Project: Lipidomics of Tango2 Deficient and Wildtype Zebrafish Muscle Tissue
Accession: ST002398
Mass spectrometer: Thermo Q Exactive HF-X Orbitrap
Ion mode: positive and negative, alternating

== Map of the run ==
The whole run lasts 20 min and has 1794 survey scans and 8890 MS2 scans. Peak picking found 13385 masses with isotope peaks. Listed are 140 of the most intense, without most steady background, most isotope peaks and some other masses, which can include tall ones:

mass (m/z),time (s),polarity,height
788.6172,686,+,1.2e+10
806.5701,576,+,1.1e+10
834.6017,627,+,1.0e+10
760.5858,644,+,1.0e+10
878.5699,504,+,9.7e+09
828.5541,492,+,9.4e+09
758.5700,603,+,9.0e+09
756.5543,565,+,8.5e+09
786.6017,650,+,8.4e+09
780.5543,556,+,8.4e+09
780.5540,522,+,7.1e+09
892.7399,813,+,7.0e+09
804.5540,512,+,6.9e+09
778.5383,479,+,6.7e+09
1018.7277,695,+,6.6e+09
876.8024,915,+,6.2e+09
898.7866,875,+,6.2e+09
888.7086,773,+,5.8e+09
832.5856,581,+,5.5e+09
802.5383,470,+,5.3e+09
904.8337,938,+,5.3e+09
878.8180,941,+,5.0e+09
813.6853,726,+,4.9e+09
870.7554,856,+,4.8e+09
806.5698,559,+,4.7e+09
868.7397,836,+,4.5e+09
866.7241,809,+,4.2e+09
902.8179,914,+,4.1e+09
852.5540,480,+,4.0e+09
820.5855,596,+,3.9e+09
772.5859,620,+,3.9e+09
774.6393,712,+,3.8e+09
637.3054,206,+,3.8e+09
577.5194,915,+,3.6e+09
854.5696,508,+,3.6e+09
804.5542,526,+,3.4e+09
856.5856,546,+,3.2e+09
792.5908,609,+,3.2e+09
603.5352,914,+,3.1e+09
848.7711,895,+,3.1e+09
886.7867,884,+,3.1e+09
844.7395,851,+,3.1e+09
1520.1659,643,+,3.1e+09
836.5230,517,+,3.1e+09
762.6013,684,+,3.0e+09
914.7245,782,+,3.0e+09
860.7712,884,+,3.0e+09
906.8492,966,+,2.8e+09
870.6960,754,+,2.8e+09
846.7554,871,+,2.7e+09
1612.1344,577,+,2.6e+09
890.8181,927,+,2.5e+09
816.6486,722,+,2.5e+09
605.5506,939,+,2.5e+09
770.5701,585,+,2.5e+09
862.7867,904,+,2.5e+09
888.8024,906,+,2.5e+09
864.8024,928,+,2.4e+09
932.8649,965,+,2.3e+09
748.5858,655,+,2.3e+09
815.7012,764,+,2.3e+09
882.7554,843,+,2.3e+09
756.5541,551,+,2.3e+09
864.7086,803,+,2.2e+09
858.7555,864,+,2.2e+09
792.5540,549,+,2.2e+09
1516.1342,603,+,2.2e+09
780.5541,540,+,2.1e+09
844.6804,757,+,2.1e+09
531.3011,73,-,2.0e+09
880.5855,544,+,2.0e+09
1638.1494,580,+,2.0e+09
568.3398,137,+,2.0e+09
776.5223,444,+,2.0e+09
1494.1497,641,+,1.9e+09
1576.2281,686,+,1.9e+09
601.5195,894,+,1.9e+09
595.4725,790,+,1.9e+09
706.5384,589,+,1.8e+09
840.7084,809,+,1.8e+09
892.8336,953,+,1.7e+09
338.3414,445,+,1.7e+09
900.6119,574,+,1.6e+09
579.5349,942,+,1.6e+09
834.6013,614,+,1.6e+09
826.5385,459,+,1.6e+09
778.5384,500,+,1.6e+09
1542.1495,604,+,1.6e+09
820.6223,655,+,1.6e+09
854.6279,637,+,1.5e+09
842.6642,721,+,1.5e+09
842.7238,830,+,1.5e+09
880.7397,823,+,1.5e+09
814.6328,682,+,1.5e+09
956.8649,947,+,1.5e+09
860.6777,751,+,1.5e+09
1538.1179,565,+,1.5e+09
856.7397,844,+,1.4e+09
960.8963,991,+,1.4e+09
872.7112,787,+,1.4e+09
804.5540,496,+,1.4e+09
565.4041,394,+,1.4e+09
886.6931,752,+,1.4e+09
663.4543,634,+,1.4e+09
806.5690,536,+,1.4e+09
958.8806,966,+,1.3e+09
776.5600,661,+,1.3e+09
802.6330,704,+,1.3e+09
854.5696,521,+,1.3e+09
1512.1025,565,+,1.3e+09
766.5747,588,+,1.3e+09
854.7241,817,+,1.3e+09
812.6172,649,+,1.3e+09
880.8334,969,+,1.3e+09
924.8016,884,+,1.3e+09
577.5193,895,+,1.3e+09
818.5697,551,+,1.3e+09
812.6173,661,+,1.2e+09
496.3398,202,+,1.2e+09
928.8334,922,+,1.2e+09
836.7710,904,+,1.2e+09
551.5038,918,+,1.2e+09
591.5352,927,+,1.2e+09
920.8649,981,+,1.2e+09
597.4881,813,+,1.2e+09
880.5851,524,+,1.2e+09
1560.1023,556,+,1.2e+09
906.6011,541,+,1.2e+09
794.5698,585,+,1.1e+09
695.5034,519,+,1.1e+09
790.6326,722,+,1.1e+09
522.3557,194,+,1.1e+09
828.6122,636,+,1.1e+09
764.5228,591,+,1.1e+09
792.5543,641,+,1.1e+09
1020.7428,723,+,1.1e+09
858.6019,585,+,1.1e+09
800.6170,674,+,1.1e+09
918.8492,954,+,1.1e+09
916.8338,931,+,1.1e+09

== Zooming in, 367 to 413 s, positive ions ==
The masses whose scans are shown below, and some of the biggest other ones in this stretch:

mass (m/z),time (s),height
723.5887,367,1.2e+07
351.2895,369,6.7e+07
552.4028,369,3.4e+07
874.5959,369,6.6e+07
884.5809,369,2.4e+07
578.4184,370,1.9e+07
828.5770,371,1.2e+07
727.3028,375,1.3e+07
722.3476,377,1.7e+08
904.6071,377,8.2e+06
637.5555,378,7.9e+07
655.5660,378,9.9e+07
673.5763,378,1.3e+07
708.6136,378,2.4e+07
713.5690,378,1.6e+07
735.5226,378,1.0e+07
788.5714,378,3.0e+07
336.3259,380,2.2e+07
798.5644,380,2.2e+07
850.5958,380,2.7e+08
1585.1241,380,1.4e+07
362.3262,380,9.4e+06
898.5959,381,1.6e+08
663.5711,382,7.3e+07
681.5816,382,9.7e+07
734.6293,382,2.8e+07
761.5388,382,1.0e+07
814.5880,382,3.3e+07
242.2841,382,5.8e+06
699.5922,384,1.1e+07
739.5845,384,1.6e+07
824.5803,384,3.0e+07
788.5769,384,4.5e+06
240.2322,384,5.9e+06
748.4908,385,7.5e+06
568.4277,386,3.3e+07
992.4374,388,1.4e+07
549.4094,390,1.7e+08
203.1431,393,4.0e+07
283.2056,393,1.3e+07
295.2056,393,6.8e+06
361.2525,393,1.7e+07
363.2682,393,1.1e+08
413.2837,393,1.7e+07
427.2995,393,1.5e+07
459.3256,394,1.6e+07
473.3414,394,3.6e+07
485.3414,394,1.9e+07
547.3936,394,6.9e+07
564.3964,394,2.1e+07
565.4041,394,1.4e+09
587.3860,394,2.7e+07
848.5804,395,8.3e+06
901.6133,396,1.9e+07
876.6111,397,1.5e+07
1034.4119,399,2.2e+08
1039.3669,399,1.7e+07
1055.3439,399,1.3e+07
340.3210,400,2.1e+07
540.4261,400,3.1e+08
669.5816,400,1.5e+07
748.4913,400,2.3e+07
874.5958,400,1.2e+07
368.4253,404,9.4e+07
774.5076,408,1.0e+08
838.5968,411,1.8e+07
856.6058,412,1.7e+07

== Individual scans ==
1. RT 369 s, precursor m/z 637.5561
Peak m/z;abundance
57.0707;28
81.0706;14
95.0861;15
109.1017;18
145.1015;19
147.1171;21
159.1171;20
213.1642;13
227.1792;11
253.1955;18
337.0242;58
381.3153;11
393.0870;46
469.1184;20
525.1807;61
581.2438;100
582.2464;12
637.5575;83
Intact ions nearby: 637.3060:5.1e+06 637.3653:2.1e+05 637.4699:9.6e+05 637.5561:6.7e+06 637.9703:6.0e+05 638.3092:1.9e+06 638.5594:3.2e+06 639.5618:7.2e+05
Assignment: Tentative composition C43H73O3+. Another ion of the same compound would help confirm this. Some main peaks are unassigned, so the spectrum may be mixed. The spectrum may be mixed.

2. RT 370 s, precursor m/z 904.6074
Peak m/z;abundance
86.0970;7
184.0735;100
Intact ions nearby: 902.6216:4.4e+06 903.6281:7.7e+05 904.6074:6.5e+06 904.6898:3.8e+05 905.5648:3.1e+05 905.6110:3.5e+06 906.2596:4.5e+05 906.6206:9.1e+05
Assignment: Tentative composition C51H87NO10P+. Likely class: Glycerophospholipids.
Peak formulas, by exact mass:
86.0970 C5H12N+
184.0735 C5H15NO4P+

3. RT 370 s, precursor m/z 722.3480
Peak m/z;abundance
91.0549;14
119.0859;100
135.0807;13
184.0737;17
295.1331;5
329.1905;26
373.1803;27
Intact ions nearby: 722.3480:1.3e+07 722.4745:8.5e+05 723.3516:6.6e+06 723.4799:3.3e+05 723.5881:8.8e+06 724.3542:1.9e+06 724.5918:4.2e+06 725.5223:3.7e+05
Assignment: Tentatively CC(C)(c1ccccc1)c1ccc(OC(=O)Oc2ccc(C(C)(C)c3ccc(OC(=O)Oc4ccc(C(C)(C)c5ccccc5)cc4)cc3)cc2)cc1 (C47H44O6, [M+NH4]+).
Chance of each structure for C47H44O6 [M+NH4]+:
CC(C)(c1ccccc1)c1ccc(OC(=O)Oc2ccc(C(C)(C)c3ccc(OC(=O)Oc4ccc(C(C)(C)c5ccccc5)cc4)cc3)cc2)cc1, p=0.56
something else, p=0.44
Peak formulas, by exact mass:
91.0549 C7H7+
119.0859 C9H11+
135.0807 C9H11O+
295.1331 C19H19O3+
329.1905 C24H25O+
373.1803 C25H25O3+

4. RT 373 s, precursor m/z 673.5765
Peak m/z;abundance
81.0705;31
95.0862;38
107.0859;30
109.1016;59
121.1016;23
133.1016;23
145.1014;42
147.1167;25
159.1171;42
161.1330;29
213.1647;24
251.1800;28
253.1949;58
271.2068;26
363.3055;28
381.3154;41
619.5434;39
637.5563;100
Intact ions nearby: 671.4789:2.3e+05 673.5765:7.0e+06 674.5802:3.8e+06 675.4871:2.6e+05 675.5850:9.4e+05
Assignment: Tentative composition C43H77O5+.
Peak formulas, by exact mass:
81.0705 C6H9+
95.0862 C7H11+
107.0859 C8H11+
109.1016 C8H13+
121.1016 C9H13+
133.1016 C10H13+
145.1014 C11H13+
147.1167 C11H15+
159.1171 C12H15+
161.1330 C12H17+
213.1647 C16H21+
251.1800 C19H23+
271.2068 C19H27O+
363.3055 C27H39+
637.5563 C43H73O3+

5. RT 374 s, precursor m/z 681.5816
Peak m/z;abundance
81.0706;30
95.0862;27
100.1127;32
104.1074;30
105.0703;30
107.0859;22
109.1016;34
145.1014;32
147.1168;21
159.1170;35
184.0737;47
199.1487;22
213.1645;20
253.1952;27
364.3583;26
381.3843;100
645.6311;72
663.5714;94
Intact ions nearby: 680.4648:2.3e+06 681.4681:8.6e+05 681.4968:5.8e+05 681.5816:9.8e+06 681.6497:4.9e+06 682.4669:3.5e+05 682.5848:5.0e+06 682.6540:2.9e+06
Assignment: Neutral losses: H2O to 663.5714. Low-mass fragments fit 159.1170 C12H15+, 147.1168 C11H15+, 145.1014 C11H13+, 109.1016 C8H13+, 107.0859 C8H11+, 105.0703 C8H9+, 104.1074 C5H14NO+, 100.1127 C6H14N+, 95.0862 C7H11+, 81.0706 C6H9+. Formula: undetermined. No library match.

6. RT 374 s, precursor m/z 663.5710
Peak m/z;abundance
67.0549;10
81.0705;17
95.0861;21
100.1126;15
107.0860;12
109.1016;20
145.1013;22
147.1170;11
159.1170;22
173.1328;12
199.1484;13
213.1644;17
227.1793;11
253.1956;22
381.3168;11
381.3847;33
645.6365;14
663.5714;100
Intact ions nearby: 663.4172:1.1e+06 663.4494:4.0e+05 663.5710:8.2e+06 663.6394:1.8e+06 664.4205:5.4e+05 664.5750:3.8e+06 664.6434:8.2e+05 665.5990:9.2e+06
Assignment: Low-mass fragments fit 173.1328 C13H17+, 159.1170 C12H15+, 147.1170 C11H15+, 145.1013 C11H13+, 109.1016 C8H13+, 107.0860 C8H11+, 100.1126 C6H14N+, 95.0861 C7H11+, 81.0705 C6H9+, 67.0549 C5H7+. Formula: undetermined. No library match.

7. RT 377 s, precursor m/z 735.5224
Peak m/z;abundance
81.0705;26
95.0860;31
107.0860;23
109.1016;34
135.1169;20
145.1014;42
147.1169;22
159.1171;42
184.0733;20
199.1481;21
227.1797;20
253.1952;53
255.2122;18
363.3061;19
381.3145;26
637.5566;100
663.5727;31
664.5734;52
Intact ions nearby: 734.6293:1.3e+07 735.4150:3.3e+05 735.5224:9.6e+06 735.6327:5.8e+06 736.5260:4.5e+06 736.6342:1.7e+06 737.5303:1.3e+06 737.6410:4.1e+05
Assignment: Low-mass fragments fit 159.1171 C12H15+, 147.1169 C11H15+, 145.1014 C11H13+, 135.1169 C10H15+, 109.1016 C8H13+, 107.0860 C8H11+, 95.0860 C7H11+, 81.0705 C6H9+. Formula: undetermined. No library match.

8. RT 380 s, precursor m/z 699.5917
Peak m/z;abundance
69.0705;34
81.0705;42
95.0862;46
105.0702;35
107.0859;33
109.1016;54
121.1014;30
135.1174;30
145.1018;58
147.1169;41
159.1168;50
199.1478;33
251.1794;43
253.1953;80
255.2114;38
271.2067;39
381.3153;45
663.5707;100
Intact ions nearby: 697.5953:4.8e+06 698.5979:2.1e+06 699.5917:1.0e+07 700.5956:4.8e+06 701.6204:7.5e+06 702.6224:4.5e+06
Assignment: Ion formula C45H79O5+; adduct and structure open. Likely class: Steroids and steroid derivatives.
Peak formulas, by exact mass:
69.0705 C5H9+
81.0705 C6H9+
95.0862 C7H11+
105.0702 C8H9+
107.0859 C8H11+
109.1016 C8H13+
121.1014 C9H13+
135.1174 C10H15+
145.1018 C11H13+
147.1169 C11H15+
159.1168 C12H15+
253.1953 C19H25+
255.2114 C19H27+
271.2067 C19H27O+
381.3153 C27H41O+

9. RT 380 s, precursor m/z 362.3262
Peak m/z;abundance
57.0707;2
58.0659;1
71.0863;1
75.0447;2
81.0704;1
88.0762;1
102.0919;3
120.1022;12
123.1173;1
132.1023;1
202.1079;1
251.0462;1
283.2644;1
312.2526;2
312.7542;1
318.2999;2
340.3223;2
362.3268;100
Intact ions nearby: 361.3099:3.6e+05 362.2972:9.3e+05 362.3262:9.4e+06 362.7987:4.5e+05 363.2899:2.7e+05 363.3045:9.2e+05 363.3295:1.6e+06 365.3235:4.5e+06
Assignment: C20H44NO4+; most likely C20H44NO4 as [M]+. No structure assigned.
Chance of each structure for C20H44NO4 [M]+:
CCCCCCCCCCCCOCC(O)C[N+](C)(CCO)CCO, p=0.36
something else, p=0.64
Peak formulas, by exact mass:
57.0707 C4H9+
58.0659 C3H8N+
71.0863 C5H11+
75.0447 C3H7O2+
81.0704 C6H9+
88.0762 C4H10NO+
102.0919 C5H12NO+
120.1022 C5H14NO2+
123.1173 C9H15+
132.1023 C6H14NO2+
283.2644 C18H35O2+
362.3268 precursor

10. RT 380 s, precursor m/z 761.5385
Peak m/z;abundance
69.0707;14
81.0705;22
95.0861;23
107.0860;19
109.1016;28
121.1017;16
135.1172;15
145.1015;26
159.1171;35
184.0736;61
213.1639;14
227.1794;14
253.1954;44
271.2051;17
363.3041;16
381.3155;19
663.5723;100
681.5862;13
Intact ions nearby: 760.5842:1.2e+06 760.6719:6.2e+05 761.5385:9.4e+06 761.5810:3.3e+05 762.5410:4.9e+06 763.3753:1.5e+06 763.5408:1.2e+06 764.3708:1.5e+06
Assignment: Neutral losses: SO3 to 681.5862. Low-mass fragments fit 159.1171 C12H15+, 145.1015 C11H13+, 135.1172 C10H15+, 121.1017 C9H13+, 109.1016 C8H13+, 107.0860 C8H11+, 95.0861 C7H11+, 81.0705 C6H9+, 69.0707 C5H9+. Formula: undetermined. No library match.

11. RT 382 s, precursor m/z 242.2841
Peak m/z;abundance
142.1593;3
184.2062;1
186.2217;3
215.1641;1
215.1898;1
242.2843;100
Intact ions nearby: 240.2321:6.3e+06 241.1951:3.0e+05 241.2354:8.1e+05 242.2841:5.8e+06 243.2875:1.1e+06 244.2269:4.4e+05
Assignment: Tetrabutylammonium, CCCC[N+](CCCC)(CCCC)CCCC or a close isomer (C16H36N, [M]+). Likely class: Organonitrogen compounds.
Chance of each structure for C16H36N [M]+:
Tetrabutylammonium, CCCC[N+](CCCC)(CCCC)CCCC, p=0.42
something else, p=0.58
Peak formulas, by exact mass:
142.1593 C9H20N+
184.2062 C12H26N+
186.2217 C12H28N+
242.2843 precursor

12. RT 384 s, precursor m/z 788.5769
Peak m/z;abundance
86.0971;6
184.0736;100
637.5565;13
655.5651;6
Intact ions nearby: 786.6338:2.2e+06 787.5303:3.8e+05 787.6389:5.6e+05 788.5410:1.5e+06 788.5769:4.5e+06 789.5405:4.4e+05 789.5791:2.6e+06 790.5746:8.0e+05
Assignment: Tentative composition C43H83NO9P+.
Peak formulas, by exact mass:
86.0971 C5H12N+
184.0736 C5H15NO4P+
637.5565 C36H78O6P+

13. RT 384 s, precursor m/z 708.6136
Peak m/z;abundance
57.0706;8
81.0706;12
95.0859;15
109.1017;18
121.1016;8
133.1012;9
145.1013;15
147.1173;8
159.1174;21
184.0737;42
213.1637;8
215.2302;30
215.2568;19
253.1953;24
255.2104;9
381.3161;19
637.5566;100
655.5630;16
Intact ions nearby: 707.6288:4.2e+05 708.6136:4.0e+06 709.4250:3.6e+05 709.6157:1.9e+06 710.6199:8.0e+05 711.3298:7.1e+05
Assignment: Low-mass fragments fit 159.1174 C12H15+, 147.1173 C11H15+, 145.1013 C11H13+, 133.1012 C10H13+, 121.1016 C9H13+, 109.1017 C8H13+, 95.0859 C7H11+, 81.0706 C6H9+, 57.0706 C4H9+. Formula: undetermined. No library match.

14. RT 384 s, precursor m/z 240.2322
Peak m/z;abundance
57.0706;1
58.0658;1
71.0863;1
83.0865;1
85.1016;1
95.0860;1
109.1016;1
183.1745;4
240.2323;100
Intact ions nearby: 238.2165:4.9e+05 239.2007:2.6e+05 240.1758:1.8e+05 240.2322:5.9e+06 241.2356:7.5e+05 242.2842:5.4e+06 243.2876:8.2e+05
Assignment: Ion formula C15H30NO+; adduct and structure open.
Peak formulas, by exact mass:
57.0706 C4H9+
58.0658 C3H8N+
71.0863 C5H11+
83.0865 C6H11+
85.1016 C6H13+
95.0860 C7H11+
109.1016 C8H13+
183.1745 C12H23O+
240.2323 precursor

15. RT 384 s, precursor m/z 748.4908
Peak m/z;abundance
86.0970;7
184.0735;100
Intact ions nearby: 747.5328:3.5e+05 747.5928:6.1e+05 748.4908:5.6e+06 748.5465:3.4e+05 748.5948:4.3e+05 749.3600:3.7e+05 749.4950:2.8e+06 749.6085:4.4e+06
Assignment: C42H71NO8P+; most likely C42H70NO8P as [M+H]+. No structure assigned.
Peak formulas, by exact mass:
86.0970 C5H12N+
184.0735 C5H15NO4P+

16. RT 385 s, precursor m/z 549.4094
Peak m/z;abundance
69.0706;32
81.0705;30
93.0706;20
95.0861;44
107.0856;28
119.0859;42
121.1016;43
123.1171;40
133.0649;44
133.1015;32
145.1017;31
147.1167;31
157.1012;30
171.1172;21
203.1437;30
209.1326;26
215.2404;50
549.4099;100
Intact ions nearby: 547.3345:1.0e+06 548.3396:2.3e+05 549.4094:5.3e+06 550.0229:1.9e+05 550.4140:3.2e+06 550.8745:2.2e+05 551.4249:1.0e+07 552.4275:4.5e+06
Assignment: Tentative composition C40H53O+. Likely class: Prenol lipids.
Peak formulas, by exact mass:
69.0706 C5H9+
81.0705 C6H9+
93.0706 C7H9+
95.0861 C7H11+
107.0856 C8H11+
119.0859 C9H11+
121.1016 C9H13+
123.1171 C9H15+
133.0649 C9H9O+
133.1015 C10H13+
145.1017 C11H13+
147.1167 C11H15+
157.1012 C12H13+
171.1172 C13H15+
203.1437 C14H19O+
209.1326 C16H17+
549.4099 precursor

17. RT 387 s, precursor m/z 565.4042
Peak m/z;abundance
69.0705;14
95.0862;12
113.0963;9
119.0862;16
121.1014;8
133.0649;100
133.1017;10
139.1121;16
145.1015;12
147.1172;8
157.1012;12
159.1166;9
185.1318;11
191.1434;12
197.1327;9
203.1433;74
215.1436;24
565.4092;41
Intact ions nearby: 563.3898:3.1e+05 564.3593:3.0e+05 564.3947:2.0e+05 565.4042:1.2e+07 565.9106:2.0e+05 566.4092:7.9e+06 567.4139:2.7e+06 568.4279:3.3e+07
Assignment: Neutral formula C40H52O2 ([M+H]+); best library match Canthaxanthin (Euglenanone), SMILES CC(C=CC=C(C)C=CC1=C(C)C(=O)CCC1(C)C)=CC=CC=C(C)C=CC=C(C)C=CC1=C(C)C(=O)CCC1(C)C. Regioisomers cannot be ruled out by MS2. Class: Lipids and lipid-like molecules > Prenol lipids.
Peak formulas, by exact mass:
69.0705 C5H9+
95.0862 C7H11+
113.0963 C7H13O+
119.0862 C9H11+
121.1014 C9H13+
133.0649 C9H9O+
133.1017 C10H13+
139.1121 C9H15O+
145.1015 C11H13+
147.1172 C11H15+
157.1012 C12H13+
159.1166 C12H15+
191.1434 C13H19O+
197.1327 C15H17+
203.1433 C14H19O+
215.1436 C15H19O+
565.4092 precursor

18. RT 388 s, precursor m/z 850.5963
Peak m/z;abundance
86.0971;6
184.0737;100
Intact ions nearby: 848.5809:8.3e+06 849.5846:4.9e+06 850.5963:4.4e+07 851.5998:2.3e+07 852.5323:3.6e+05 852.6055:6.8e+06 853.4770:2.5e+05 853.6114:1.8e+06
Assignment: C48H85NO9P+; most likely C48H84NO9P as [M+H]+. No structure assigned. Likely class: Glycerophospholipids.
Peak formulas, by exact mass:
86.0971 C5H12N+
184.0737 C5H15NO4P+

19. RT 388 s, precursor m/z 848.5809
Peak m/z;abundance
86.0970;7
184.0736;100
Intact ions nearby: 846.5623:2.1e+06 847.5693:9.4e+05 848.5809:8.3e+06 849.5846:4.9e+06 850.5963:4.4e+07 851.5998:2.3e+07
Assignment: C48H83NO9P+; most likely C48H82NO9P as [M+H]+. No structure assigned. Likely class: Glycerophospholipids.
Peak formulas, by exact mass:
86.0970 C5H12N+
184.0736 C5H15NO4P+

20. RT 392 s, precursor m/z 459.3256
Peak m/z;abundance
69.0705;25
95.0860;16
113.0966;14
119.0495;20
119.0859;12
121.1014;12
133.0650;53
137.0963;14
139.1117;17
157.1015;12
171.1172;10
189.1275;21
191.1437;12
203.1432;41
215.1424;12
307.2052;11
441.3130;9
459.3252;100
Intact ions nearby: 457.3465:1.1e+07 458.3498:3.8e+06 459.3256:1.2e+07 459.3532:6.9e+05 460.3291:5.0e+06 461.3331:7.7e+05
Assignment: Tentative composition C32H43O2+.
Chance of each structure for C32H42O2 [M+H]+:
CC(C=CC1=C(C)C(=O)CCC1(C)C)=CC=CC=CC=C(C)C=CC1=C(C)C(=O)CCC1(C)C, p=0.14
something else, p=0.86
Peak formulas, by exact mass:
69.0705 C5H9+
95.0860 C7H11+
113.0966 C7H13O+
119.0495 C8H7O+
119.0859 C9H11+
121.1014 C9H13+
133.0650 C9H9O+
137.0963 C9H13O+
139.1117 C9H15O+
157.1015 C12H13+
171.1172 C13H15+
189.1275 C13H17O+
191.1437 C13H19O+
203.1432 C14H19O+
459.3252 precursor

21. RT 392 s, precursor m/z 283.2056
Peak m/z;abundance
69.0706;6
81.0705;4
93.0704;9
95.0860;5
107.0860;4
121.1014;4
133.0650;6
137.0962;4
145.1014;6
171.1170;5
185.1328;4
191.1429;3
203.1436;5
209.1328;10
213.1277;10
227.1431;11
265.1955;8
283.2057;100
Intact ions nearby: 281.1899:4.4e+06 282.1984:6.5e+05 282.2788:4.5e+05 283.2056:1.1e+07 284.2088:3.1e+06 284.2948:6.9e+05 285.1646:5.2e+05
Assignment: Ion formula C20H27O+; adduct and structure open.
Chance of each structure:
CC(C=CC=C(C)C1=CC2=C(C1)C(C)(C)CCC2)=CC=O as [M+H]+, p=0.07
4-oxoretinol, CC(C=CC1=C(C)C(=O)CCC1(C)C)=CC=CC(C)=CCO as [M+H-H2O]+, p=0.06
3,4-didehydroretinal, CC(C=CC=C(C)C=CC1=C(C)C=CCC1(C)C)=CC=O as [M+H]+, p=0.03
something else, p=0.84
Peak formulas, by exact mass:
69.0706 C5H9+
81.0705 C6H9+
93.0704 C7H9+
95.0860 C7H11+
107.0860 C8H11+
121.1014 C9H13+
133.0650 C9H9O+
137.0962 C9H13O+
145.1014 C11H13+
171.1170 C13H15+
185.1328 C14H17+
203.1436 C14H19O+
209.1328 C16H17+
213.1277 C15H17O+
265.1955 C20H25+
283.2057 precursor

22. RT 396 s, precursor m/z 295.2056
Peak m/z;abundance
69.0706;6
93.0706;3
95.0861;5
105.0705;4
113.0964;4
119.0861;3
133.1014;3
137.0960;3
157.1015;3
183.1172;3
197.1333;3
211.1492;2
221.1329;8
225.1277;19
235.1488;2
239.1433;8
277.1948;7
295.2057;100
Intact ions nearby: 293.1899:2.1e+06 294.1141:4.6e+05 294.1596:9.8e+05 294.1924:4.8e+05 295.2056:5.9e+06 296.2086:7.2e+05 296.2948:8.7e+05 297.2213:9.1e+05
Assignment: Formula C21H26O ([M+H]+), rings plus double bonds: 9. No structure assigned.
Peak formulas, by exact mass:
69.0706 C5H9+
93.0706 C7H9+
95.0861 C7H11+
105.0705 C8H9+
113.0964 C7H13O+
119.0861 C9H11+
133.1014 C10H13+
137.0960 C9H13O+
157.1015 C12H13+
183.1172 C14H15+
197.1333 C15H17+
211.1492 C16H19+
221.1329 C17H17+
225.1277 C16H17O+
235.1488 C18H19+
239.1433 C17H19O+
295.2057 precursor

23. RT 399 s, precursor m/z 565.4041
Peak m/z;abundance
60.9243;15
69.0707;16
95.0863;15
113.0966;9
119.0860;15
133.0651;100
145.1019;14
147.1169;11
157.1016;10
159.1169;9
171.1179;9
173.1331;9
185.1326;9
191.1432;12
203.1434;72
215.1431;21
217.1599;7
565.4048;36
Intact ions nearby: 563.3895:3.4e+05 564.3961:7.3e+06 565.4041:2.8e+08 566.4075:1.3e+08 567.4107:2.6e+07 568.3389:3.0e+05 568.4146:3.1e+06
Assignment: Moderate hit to Canthaxanthin (Euglenanone), CC(C=CC=C(C)C=CC1=C(C)C(=O)CCC1(C)C)=CC=CC=C(C)C=CC=C(C)C=CC1=C(C)C(=O)CCC1(C)C; C40H52O2 as [M+H]+. The formula is firmer than the structure. Class: Prenol lipids.
Peak formulas, by exact mass:
69.0707 C5H9+
95.0863 C7H11+
113.0966 C7H13O+
119.0860 C9H11+
133.0651 C9H9O+
145.1019 C11H13+
157.1016 C12H13+
159.1169 C12H15+
171.1179 C13H15+
185.1326 C14H17+
191.1432 C13H19O+
203.1434 C14H19O+
215.1431 C15H19O+
217.1599 C15H21O+
565.4048 precursor

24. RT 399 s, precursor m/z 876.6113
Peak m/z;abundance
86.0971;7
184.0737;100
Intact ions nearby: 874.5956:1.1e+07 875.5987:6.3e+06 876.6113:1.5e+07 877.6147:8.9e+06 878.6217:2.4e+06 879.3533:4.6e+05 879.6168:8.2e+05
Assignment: Probably PC 42:7;O, C50H86NO9P, as [M+H]+.
Peak formulas, by exact mass:
86.0971 C5H12N+
184.0737 C5H15NO4P+

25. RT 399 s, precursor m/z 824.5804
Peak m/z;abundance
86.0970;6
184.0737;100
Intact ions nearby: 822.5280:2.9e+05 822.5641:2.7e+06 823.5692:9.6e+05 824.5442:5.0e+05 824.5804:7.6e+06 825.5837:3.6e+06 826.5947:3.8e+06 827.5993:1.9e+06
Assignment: [M+H]+ of PC 38:5;O, C46H82NO9P.
Peak formulas, by exact mass:
86.0970 C5H12N+
184.0737 C5H15NO4P+

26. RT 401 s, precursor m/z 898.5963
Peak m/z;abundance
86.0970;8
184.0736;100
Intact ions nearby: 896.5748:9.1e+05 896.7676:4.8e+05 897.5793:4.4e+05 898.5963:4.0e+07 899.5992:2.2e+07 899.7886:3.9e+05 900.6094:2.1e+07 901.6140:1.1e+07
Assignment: Probably PC 44:10;O, C52H84NO9P, as [M+H]+.
Peak formulas, by exact mass:
86.0970 C5H12N+
184.0736 C5H15NO4P+

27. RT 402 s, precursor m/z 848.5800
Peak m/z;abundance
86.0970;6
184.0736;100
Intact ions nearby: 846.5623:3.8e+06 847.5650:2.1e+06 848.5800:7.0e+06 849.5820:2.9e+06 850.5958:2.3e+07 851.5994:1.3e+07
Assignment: C48H83NO9P+; most likely C48H82NO9P as [M+H]+. No structure assigned. Likely class: Glycerophospholipids.
Peak formulas, by exact mass:
86.0970 C5H12N+
184.0736 C5H15NO4P+

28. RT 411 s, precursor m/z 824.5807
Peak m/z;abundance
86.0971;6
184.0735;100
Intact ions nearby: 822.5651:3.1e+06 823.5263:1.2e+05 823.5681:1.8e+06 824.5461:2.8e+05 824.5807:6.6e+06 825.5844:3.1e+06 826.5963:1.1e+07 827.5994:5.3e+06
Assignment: [M+H]+ of PC 38:5;O, C46H82NO9P.
Peak formulas, by exact mass:
86.0971 C5H12N+
184.0735 C5H15NO4P+

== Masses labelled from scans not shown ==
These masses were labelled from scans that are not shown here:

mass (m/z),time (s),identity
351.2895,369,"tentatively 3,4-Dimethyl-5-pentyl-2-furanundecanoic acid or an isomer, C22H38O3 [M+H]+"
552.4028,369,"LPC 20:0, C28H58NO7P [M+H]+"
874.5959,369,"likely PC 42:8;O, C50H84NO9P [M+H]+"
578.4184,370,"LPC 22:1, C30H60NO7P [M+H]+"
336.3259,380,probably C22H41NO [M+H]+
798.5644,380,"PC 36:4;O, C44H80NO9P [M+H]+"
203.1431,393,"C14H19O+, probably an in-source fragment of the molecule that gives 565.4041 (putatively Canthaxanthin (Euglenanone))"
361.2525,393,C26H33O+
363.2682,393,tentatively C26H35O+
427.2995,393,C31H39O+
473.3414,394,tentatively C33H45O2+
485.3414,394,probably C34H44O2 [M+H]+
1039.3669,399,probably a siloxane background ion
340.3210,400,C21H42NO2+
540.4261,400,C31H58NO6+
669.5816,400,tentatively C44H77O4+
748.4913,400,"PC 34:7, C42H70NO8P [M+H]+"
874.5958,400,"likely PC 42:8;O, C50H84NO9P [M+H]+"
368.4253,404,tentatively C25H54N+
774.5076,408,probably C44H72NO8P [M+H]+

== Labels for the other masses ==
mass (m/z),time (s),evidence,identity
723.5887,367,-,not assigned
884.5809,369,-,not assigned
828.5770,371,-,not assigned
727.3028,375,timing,probably [M+Na]+ of the molecule that gives 722.3476 (C47H44O6)
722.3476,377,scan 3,"tentatively CC(C)(c1ccccc1)c1ccc(OC(=O)Oc2ccc(C(C)(C)c3ccc(OC(=O)Oc4ccc(C(C)(C)c5ccccc5)cc4)cc3)cc2)cc1, C47H44O6 [M+NH4]+"
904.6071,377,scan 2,tentatively C51H87NO10P+
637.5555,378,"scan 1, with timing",probably [M+H-2H2O]+ of the molecule that gives 673.5763 (tentatively C43H76O5)
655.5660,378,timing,probably [M+H-H2O]+ of the molecule that gives 673.5763 (tentatively C43H76O5)
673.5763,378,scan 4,"tentatively C43H77O5+, which with 655.5660 and 637.5555 fits [M+H]+ of C43H76O5"
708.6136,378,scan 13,not assigned
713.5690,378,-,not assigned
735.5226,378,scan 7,not assigned
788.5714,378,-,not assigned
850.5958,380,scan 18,probably C48H84NO9P [M+H]+
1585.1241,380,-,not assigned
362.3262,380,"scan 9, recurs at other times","probably C20H44NO4 [M]+ (perhaps background, or a peak's tail)"
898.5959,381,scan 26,"likely PC 44:10;O, C52H84NO9P [M+H]+"
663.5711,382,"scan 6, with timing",probably [M+H-2H2O]+ of the molecule that gives 699.5922 (C45H78O5)
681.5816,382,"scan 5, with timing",probably [M+H-H2O]+ of the molecule that gives 699.5922 (C45H78O5)
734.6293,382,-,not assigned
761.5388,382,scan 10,not assigned
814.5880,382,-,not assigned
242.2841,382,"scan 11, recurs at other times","Tetrabutylammonium or an isomer, C16H36N [M]+, usually a lab contaminant (perhaps background, or a peak's tail)"
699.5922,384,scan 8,"C45H79O5+, which with 681.5816 and 663.5711 fits [M+H]+ of C45H78O5"
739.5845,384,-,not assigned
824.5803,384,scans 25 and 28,"PC 38:5;O, C46H82NO9P [M+H]+"
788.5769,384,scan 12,tentatively C43H83NO9P+
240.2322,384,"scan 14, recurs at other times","C15H30NO+ (perhaps background, or a peak's tail)"
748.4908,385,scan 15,probably C42H70NO8P [M+H]+
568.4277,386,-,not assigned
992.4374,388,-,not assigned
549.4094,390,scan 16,tentatively C40H53O+
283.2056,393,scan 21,C20H27O+
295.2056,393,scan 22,probably C21H26O [M+H]+
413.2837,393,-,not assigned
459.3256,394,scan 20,tentatively C32H43O2+
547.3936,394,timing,probably [M+H-H2O]+ of the molecule that gives 565.4041 (putatively Canthaxanthin (Euglenanone))
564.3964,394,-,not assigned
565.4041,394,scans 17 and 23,"putatively Canthaxanthin (Euglenanone), C40H52O2 [M+H]+"
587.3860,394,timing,probably [M+Na]+ of the molecule that gives 565.4041 (putatively Canthaxanthin (Euglenanone))
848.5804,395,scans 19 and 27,probably C48H82NO9P [M+H]+
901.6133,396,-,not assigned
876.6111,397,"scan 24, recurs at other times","likely PC 42:7;O, C50H86NO9P [M+H]+ (perhaps background, or a peak's tail)"
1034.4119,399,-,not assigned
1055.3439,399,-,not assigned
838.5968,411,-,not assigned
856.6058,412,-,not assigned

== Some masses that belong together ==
- At 377 s, 2 masses probably come from one molecule, tentatively CC(C)(c1ccccc1)c1ccc(OC(=O)Oc2ccc(C(C)(C)c3ccc(OC(=O)Oc4ccc(C(C)(C)c5ccccc5)cc4)cc3)cc2)cc1 (C47H44O6): 722.3476 [M+NH4]+ and 727.3028 [M+Na]+.
- At 378 s, 3 masses probably come from one molecule, C43H76O5: 673.5763 [M+H]+, 655.5660 [M+H-H2O]+ and 637.5555 [M+H-2H2O]+.
- At 384 s, 3 masses probably come from one molecule, C45H78O5: 699.5922 [M+H]+, 681.5816 [M+H-H2O]+ and 663.5711 [M+H-2H2O]+.
- At 394 s, 4 masses probably come from one molecule, putatively Canthaxanthin (Euglenanone) (C40H52O2): 565.4041 [M+H]+, 587.3860 [M+Na]+, 547.3936 [M+H-H2O]+ and 203.1431 fragment.